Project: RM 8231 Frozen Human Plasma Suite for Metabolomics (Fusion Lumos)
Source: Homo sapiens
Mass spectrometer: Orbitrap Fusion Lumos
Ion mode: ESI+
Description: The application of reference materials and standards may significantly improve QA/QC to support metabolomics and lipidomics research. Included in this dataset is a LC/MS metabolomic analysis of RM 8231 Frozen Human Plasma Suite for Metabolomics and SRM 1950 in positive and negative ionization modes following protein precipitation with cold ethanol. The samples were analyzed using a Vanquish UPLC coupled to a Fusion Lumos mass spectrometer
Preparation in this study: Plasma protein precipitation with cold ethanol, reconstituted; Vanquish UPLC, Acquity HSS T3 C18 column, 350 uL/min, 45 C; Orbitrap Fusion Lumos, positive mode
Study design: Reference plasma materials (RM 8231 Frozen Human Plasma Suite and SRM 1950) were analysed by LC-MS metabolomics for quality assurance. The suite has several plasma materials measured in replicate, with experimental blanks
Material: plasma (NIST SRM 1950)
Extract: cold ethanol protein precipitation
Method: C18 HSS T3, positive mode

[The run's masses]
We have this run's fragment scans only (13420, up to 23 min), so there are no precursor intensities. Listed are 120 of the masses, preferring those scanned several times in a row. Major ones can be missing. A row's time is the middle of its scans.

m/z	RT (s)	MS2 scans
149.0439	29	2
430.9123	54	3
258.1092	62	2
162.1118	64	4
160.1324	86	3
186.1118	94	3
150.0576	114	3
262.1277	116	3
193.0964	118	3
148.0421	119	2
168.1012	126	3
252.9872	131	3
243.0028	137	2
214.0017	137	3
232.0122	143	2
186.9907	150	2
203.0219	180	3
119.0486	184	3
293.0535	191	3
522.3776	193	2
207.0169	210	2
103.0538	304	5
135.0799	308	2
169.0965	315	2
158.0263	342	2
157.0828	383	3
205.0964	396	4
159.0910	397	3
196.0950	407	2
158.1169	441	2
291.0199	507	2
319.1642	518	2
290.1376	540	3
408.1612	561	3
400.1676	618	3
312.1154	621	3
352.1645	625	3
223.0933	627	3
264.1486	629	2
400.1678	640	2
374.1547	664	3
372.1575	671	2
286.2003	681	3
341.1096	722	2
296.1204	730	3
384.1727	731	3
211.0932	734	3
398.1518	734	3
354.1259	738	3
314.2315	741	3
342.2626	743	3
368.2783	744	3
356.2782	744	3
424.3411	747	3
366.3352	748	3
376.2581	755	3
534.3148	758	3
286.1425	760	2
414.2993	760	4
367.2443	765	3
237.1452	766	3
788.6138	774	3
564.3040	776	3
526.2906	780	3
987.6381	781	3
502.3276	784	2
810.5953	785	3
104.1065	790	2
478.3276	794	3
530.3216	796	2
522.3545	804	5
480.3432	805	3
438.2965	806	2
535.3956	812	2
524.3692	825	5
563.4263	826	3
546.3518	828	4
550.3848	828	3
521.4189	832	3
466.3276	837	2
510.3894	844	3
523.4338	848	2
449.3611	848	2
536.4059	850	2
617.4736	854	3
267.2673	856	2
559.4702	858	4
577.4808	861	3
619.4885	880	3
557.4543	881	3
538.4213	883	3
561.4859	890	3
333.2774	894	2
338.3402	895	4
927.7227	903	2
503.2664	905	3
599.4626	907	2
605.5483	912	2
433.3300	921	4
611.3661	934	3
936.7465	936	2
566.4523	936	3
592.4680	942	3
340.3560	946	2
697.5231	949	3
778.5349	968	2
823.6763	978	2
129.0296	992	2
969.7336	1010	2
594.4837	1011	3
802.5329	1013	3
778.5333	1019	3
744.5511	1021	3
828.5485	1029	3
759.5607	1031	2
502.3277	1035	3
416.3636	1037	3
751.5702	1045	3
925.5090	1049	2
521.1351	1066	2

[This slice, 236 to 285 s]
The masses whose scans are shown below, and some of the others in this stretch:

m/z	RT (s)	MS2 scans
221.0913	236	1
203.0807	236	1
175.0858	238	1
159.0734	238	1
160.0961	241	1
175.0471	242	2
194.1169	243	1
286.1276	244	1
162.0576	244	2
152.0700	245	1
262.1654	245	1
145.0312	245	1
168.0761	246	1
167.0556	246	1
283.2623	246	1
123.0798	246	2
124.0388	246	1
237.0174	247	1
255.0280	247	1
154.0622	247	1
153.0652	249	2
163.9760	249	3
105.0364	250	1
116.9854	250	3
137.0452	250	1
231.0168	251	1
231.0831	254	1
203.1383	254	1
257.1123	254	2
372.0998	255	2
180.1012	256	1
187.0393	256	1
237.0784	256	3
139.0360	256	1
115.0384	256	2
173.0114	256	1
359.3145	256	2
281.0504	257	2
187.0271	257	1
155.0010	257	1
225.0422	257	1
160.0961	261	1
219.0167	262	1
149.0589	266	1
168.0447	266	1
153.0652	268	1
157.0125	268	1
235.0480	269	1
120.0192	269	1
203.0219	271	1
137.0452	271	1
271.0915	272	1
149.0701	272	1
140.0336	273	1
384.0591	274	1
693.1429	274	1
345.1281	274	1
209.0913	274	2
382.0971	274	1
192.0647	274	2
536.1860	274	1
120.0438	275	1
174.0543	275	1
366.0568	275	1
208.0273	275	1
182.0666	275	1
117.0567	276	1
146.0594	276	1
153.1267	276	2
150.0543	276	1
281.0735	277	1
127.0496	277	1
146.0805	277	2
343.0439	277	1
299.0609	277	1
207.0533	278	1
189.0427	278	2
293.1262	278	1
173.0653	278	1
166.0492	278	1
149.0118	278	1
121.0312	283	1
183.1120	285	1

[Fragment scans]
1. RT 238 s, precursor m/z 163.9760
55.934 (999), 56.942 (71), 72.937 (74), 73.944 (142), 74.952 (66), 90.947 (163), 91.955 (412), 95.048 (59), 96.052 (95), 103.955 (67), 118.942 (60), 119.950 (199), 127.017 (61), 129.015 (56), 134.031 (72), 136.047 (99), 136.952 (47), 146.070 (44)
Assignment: Likely inorganic or metal-containing ion. Confidence 0.80.

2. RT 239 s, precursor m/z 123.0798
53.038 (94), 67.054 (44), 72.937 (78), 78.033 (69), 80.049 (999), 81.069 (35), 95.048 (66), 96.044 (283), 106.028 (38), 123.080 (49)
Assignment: Ion formula probably C8H11O+. Another ion of the same compound would help confirm this. Much of the strong signal is not assigned to this ion.

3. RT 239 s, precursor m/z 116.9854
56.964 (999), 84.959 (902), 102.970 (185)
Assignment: Likely inorganic or metal-containing ion. Confidence 0.80.

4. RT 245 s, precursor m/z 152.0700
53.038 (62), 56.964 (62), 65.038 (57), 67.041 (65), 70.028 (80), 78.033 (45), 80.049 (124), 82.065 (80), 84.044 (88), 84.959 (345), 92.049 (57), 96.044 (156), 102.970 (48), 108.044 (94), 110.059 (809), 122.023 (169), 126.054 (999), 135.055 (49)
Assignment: Likely formula C8H9NO2 ([M+H]+, ion C8H10NO2+). Confidence 0.89.
Candidates for C8H9NO2 [M+H]+, with the chance of each: 5-acetyl-1-methylpyridin-2-one, CC(=O)c1ccc(=O)n(C)c1 0.45; 4-acetyl-1-methylpyridin-2-one, CC(=O)c1ccn(C)c(=O)c1 0.08; something else 0.47
Peak assignments: 53.038: C4H5+ loss of C4H5NO2; 65.038: C5H5+ loss of C3H5NO2; 70.028: C3H4NO+ loss of C5H6O; 78.033: C5H4N+ loss of C3H6O2; 80.049: C5H6N+ loss of C3H4O2; 82.065: C5H8N+ loss of C3H2O2; 84.044: C4H6NO+ loss of C4H4O; 92.049: C6H6N+ loss of C2H4O2; 96.044: C5H6NO+ loss of C3H4O; 108.044: C6H6NO+ loss of C2H4O; 110.059: C6H8NO+ loss of C2H2O; 122.023: C6H4NO2+ loss of C2H6; 126.054: C6H8NO2+ loss of C2H2

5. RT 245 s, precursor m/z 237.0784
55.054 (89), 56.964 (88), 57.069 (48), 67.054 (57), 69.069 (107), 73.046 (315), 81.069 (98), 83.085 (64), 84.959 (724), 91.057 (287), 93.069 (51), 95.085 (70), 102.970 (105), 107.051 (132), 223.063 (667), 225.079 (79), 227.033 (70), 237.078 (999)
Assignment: Likely siloxane background ion. Confidence 0.95.

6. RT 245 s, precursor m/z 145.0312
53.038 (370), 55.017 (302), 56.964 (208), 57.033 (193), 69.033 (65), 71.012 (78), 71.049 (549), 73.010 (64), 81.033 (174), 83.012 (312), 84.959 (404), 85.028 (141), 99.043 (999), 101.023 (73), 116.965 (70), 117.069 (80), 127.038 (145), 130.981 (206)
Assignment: Ion formula probably C6H9O2S+. Confidence 0.62.
Candidates for C6H8O2S [M+H]+, with the chance of each: prop-2-enylsulfanyl prop-2-enoate, C=CCSOC(=O)C=C 0.07; 3-sulfanylprop-2-enyl prop-2-enoate, C=CC(=O)OCC=CS 0.07; something else 0.86
Peak assignments: 53.038: C4H5+ loss of C2H4O2S; 55.017: C3H3O+ loss of C3H6OS; 57.033: C3H5O+ loss of C3H4OS; 69.033: C4H5O+ loss of C2H4OS; 71.012: C3H3O2+ loss of C3H6S; 71.049: C4H7O+ loss of C2H2OS; 73.010: C3H5S+ loss of C3H4O2; 81.033: C5H5O+ loss of CH4OS; 83.012: C4H3O2+ loss of C2H6S; 85.028: C4H5O2+ loss of C2H4S; 99.043: C5H7O2+ loss of CH2S

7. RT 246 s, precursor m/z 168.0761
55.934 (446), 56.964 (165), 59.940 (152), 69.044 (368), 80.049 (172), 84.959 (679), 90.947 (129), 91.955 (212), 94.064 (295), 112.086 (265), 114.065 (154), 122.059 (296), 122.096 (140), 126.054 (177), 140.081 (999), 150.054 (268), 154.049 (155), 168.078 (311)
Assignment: Ion formula probably C7H10N3O2+. A better scan would help confirm this.

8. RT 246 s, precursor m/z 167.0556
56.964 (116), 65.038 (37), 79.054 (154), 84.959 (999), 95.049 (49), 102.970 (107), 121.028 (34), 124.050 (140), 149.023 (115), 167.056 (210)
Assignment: Ion formula probably C6H7N4O2+. This spectrum alone may not be enough to confirm it. Much of the strong signal is not assigned to this ion.

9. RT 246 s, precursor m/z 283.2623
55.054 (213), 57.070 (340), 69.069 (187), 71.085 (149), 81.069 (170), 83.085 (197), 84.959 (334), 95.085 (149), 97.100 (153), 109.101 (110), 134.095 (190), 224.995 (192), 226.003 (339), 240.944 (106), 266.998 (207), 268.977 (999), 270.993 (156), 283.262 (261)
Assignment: Ion formula probably C18H35O2+. A better scan would help confirm this.

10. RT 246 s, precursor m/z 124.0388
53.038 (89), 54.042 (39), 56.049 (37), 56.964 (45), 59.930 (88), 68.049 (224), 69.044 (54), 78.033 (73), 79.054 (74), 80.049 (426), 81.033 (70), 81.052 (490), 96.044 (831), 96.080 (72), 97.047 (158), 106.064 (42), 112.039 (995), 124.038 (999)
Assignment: Likely formula C6H5NO2 ([M+H]+, ion C6H6NO2+). Confidence 0.81.
Peak assignments: 53.038: C4H5+ loss of C2HNO2; 68.049: C4H6N+ loss of C2O2; 78.033: C5H4N+ loss of CH2O2; 80.049: C5H6N+ loss of CO2; 81.033: C5H5O+ loss of HNCO; 96.044: C5H6NO+ loss of CO; 124.038: precursor

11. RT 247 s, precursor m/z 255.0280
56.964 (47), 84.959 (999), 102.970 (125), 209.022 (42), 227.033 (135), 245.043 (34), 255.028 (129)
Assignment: Probably not a sample metabolite as such: calcium adduct ion, CaC8H11N2O5+. Confidence 0.51.

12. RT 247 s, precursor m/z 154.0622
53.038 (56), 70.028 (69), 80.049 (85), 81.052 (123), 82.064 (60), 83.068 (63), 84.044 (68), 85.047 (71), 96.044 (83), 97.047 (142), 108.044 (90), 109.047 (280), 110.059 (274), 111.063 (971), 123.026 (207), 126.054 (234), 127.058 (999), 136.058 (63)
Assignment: By mass alone: 126.054 C6H8NO2+, 110.059 C6H8NO+, 108.044 C6H6NO+, 96.044 C5H6NO+, 84.044 C4H6NO+, 82.064 C5H8N+, 80.049 C5H6N+, 70.028 C3H4NO+, 53.038 C4H5+. No formula scored well. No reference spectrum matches.

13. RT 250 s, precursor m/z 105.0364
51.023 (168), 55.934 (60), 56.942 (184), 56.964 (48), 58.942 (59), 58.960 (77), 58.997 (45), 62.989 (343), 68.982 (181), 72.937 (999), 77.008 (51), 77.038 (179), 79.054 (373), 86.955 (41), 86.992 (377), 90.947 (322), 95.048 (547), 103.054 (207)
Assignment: Ion formula probably C4H9OS+. This spectrum alone may not be enough to confirm it. Much of the strong signal is not assigned to this ion.

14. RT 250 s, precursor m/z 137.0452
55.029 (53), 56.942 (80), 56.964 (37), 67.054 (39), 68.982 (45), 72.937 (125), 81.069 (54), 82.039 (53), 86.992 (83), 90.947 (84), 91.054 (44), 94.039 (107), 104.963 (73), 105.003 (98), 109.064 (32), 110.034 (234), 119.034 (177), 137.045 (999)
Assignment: Likely formula C5H4N4O ([M+H]+, ion C5H5N4O+).

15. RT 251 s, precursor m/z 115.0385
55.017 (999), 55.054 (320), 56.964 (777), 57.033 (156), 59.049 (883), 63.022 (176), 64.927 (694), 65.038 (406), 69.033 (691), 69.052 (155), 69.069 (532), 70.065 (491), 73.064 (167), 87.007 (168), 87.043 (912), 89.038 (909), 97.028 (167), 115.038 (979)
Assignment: Losses from the precursor: CO to 87.043, C2H4 to 87.007, CH2O2 to 69.033, C2H4O2 to 55.017. By mass alone: 97.028 C5H5O2+, 87.043 C4H7O2+, 87.007 C3H3O3+, 69.033 C4H5O+, 65.038 C5H5+, 63.022 C5H3+, 59.049 C3H7O+, 57.033 C3H5O+, 55.054 C4H7+, 55.017 C3H3O+. No formula scored well. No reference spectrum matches.

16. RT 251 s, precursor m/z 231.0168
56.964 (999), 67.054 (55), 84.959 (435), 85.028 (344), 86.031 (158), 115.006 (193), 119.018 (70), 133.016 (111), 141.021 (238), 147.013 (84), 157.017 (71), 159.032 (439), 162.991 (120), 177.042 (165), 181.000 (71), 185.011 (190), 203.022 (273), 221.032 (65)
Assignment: Losses from the precursor: CO to 203.022, CH2O2 to 185.011, C6H10O4 to 84.959. By mass alone: 85.028 C4H5O2+, 67.054 C5H7+. No formula scored well. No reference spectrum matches.

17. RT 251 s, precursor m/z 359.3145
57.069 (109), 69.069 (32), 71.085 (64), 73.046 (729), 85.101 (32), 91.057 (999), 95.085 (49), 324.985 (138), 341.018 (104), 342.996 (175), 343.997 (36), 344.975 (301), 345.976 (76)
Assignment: Ion formula C21H43O4+; adduct and structure open. Much of the strong signal is not assigned to this ion.

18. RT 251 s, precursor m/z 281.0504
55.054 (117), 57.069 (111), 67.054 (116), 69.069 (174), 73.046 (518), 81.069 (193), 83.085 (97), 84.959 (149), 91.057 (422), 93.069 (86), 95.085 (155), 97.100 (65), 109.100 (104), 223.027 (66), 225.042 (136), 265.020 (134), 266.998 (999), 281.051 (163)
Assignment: Likely siloxane background ion. Confidence 0.95.

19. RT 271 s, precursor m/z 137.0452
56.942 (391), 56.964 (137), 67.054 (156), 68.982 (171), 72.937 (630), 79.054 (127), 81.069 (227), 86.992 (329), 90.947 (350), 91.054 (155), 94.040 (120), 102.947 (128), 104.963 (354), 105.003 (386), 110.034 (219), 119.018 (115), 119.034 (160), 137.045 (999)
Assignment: Likely formula C5H4N4O ([M+H]+, ion C5H5N4O+). Much of the strong signal is not assigned to this ion.

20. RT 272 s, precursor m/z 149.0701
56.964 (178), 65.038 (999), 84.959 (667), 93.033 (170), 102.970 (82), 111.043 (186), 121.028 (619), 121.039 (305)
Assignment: Ion formula probably C8H9N2O+. This spectrum alone may not be enough to confirm it.

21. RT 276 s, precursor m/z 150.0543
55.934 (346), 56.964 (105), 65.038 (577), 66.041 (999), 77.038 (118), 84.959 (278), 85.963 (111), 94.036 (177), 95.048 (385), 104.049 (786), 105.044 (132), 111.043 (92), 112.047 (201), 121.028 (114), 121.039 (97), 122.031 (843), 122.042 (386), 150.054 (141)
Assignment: Ion formula probably C8H8NO2+.

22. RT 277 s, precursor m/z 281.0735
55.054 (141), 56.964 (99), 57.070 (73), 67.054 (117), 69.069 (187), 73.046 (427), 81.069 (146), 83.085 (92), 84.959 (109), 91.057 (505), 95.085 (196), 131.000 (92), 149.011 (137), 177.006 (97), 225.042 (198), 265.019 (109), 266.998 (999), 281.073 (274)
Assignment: Likely siloxane background ion. Confidence 0.95.

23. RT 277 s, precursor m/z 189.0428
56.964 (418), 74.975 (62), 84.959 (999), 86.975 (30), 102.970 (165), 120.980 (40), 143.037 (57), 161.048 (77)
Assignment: Probably not a sample metabolite as such: calcium adduct ion, CaC6H13O4+. Confidence 0.85.

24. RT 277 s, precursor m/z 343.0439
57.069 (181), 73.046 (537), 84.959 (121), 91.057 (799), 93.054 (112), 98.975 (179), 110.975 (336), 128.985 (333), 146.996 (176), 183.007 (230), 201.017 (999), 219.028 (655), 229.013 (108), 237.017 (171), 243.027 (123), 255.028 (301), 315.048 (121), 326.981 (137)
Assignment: Losses from the precursor: CO to 315.048. By mass alone: 93.054 C3H9O3+, 57.069 C4H9+. No formula scored well. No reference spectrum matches.

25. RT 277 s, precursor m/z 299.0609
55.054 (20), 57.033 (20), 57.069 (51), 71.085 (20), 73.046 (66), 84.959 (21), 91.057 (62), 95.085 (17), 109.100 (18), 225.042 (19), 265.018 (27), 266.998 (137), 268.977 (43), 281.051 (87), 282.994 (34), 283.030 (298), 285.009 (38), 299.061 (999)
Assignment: By mass alone: 95.085 C7H11+, 71.085 C5H11+, 57.069 C4H9+, 57.033 C3H5O+, 55.054 C4H7+. No formula scored well. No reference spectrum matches.

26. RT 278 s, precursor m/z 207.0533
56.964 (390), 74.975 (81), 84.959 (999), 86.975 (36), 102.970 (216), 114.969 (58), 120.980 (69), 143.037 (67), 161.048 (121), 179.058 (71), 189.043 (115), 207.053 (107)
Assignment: Probably not a sample metabolite as such: calcium adduct ion, CaC6H15O5+. Confidence 0.84.

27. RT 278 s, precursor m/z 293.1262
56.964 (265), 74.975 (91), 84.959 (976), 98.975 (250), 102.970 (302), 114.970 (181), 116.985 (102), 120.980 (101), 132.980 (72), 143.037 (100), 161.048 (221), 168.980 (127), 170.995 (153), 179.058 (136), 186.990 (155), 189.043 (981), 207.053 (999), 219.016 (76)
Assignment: Probably not a sample metabolite as such: calcium adduct ion, CaC11H25O6+. Confidence 0.60.

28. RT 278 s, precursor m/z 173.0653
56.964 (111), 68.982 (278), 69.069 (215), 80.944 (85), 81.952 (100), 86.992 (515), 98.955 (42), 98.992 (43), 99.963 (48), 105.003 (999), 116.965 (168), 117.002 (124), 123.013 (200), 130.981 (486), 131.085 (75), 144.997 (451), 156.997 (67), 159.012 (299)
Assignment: Probably not a sample metabolite as such: magnesium adduct ion, MgC6H13O4+. Confidence 0.54.

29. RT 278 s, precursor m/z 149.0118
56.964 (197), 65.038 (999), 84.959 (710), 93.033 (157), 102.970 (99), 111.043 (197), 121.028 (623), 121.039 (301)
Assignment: No formula scored well. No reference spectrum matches.

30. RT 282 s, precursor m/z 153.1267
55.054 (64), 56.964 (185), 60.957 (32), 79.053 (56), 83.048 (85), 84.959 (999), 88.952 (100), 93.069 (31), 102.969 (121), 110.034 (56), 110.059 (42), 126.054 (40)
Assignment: Likely formula C10H16O ([M+H]+, ion C10H17O+). Much of the strong signal is not assigned to this ion.

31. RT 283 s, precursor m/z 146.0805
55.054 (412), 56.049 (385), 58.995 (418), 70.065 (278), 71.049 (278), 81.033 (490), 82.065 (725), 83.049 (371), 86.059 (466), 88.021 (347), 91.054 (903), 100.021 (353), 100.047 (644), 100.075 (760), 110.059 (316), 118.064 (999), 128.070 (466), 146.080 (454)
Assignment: Ion formula probably C6H12NO3+. Confidence 0.51.
Peak assignments: 55.054: C4H7+ loss of C2H5NO3; 56.049: C3H6N+ loss of C3H6O3; 70.065: C4H8N+ loss of C2H4O3; 71.049: C4H7O+ loss of C2H5NO2; 81.033: C5H5O+; 82.065: C5H8N+ loss of CH2O2 + H2O; 83.049: C5H7O+ loss of CH5NO2; 86.059: C4H8NO+ loss of C2H4O2; 100.075: C5H10NO+ loss of CH2O2; 110.059: C6H8NO+ loss of 2 H2O; 128.070: C6H10NO2+ loss of H2O; 146.080: precursor

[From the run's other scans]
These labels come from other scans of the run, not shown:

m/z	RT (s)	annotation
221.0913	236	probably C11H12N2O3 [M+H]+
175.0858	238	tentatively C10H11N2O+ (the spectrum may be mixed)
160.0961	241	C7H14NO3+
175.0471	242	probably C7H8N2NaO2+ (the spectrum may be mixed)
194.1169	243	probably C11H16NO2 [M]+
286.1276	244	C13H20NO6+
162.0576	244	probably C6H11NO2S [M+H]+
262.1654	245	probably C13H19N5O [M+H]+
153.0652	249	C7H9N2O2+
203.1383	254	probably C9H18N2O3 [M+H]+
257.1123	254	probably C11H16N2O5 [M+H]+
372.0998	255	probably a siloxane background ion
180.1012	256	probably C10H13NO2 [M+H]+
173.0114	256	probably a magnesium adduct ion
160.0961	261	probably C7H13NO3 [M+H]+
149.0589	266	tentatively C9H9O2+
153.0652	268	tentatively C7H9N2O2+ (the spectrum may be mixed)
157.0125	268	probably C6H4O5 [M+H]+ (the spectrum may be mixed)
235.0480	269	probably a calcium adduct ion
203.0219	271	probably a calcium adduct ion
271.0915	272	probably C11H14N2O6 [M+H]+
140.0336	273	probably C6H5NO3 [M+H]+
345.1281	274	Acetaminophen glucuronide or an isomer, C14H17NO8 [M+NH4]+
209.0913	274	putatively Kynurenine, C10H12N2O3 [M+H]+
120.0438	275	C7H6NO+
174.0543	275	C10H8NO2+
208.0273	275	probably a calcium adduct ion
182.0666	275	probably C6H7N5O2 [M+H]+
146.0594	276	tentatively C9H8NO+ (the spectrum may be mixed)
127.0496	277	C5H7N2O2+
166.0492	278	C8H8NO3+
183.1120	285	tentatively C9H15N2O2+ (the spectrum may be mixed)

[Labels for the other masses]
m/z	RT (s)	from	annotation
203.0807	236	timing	probably [M+H-H2O]+ of the molecule that gives 221.0913 (C11H12N2O3)
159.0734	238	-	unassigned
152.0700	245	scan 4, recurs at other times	probably C8H9NO2 [M+H]+ (perhaps background, or a peak's tail)
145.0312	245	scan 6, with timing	probably [M+H-NH3]+ of the molecule that gives 162.0576 (C6H11NO2S)
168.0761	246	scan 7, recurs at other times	tentatively C7H10N3O2+ (perhaps background, or a peak's tail)
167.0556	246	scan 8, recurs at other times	tentatively C6H7N4O2+ (the spectrum may be mixed) (perhaps background, or a peak's tail)
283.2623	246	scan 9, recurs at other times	tentatively C18H35O2+ (perhaps background, or a peak's tail)
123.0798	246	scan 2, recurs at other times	tentatively C8H11O+ (the spectrum may be mixed) (perhaps background, or a peak's tail)
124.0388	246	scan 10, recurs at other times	probably C6H5NO2 [M+H]+ (perhaps background, or a peak's tail)
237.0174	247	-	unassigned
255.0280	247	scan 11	probably a calcium adduct ion
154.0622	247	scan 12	unassigned
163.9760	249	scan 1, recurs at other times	probably an inorganic or metal-containing ion (perhaps background, or a peak's tail)
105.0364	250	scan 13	tentatively C4H9OS+ (the spectrum may be mixed)
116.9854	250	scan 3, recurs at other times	probably an inorganic or metal-containing ion (perhaps background, or a peak's tail)
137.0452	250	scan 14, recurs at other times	probably C5H4N4O [M+H]+ (perhaps background, or a peak's tail)
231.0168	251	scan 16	unassigned
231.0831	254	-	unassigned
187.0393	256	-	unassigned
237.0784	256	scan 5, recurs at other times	probably a siloxane background ion (perhaps background, or a peak's tail)
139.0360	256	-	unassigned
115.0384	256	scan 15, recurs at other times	unassigned (perhaps background, or a peak's tail)
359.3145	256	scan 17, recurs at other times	probably C21H43O4+ (the spectrum may be mixed) (perhaps background, or a peak's tail)
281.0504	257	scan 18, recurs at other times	probably a siloxane background ion (perhaps background, or a peak's tail)
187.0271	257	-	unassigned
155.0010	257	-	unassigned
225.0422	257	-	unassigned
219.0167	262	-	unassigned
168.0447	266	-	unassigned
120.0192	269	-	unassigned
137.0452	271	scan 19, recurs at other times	probably C5H4N4O [M+H]+ (the spectrum may be mixed) (perhaps background, or a peak's tail)
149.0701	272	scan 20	tentatively C8H9N2O+
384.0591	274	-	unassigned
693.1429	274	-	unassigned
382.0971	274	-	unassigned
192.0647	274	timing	probably [M+H-NH3]+ of the molecule that gives 209.0913 (putatively Kynurenine)
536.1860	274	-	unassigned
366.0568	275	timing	probably [M+K]+ of the molecule that gives 345.1281 (Acetaminophen glucuronide or an isomer)
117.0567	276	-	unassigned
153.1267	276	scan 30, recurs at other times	probably C10H16O [M+H]+ (the spectrum may be mixed) (perhaps background, or a peak's tail)
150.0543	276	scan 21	tentatively C8H8NO2+
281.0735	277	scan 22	probably a siloxane background ion
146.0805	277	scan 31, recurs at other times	tentatively C6H12NO3+ (perhaps background, or a peak's tail)
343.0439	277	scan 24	unassigned
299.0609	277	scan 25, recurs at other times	unassigned (perhaps background, or a peak's tail)
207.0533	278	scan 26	probably a calcium adduct ion
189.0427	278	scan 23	probably a calcium adduct ion
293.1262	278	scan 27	probably a calcium adduct ion
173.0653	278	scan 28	probably a magnesium adduct ion
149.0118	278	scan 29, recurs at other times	unassigned (perhaps background, or a peak's tail)
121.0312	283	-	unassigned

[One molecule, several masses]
- At 236 s, 2 masses probably come from one molecule, C11H12N2O3: 221.0913 [M+H]+ and 203.0807 [M+H-H2O]+.
- At 244 s, 2 masses probably come from one molecule, C6H11NO2S: 162.0576 [M+H]+ and 145.0312 [M+H-NH3]+.
- At 274 s, 2 masses probably come from one molecule, Acetaminophen glucuronide or an isomer (C14H17NO8): 345.1281 [M+NH4]+ and 366.0568 [M+K]+.
- At 274 s, 2 masses probably come from one molecule, putatively Kynurenine (C10H12N2O3): 209.0913 [M+H]+ and 192.0647 [M+H-NH3]+.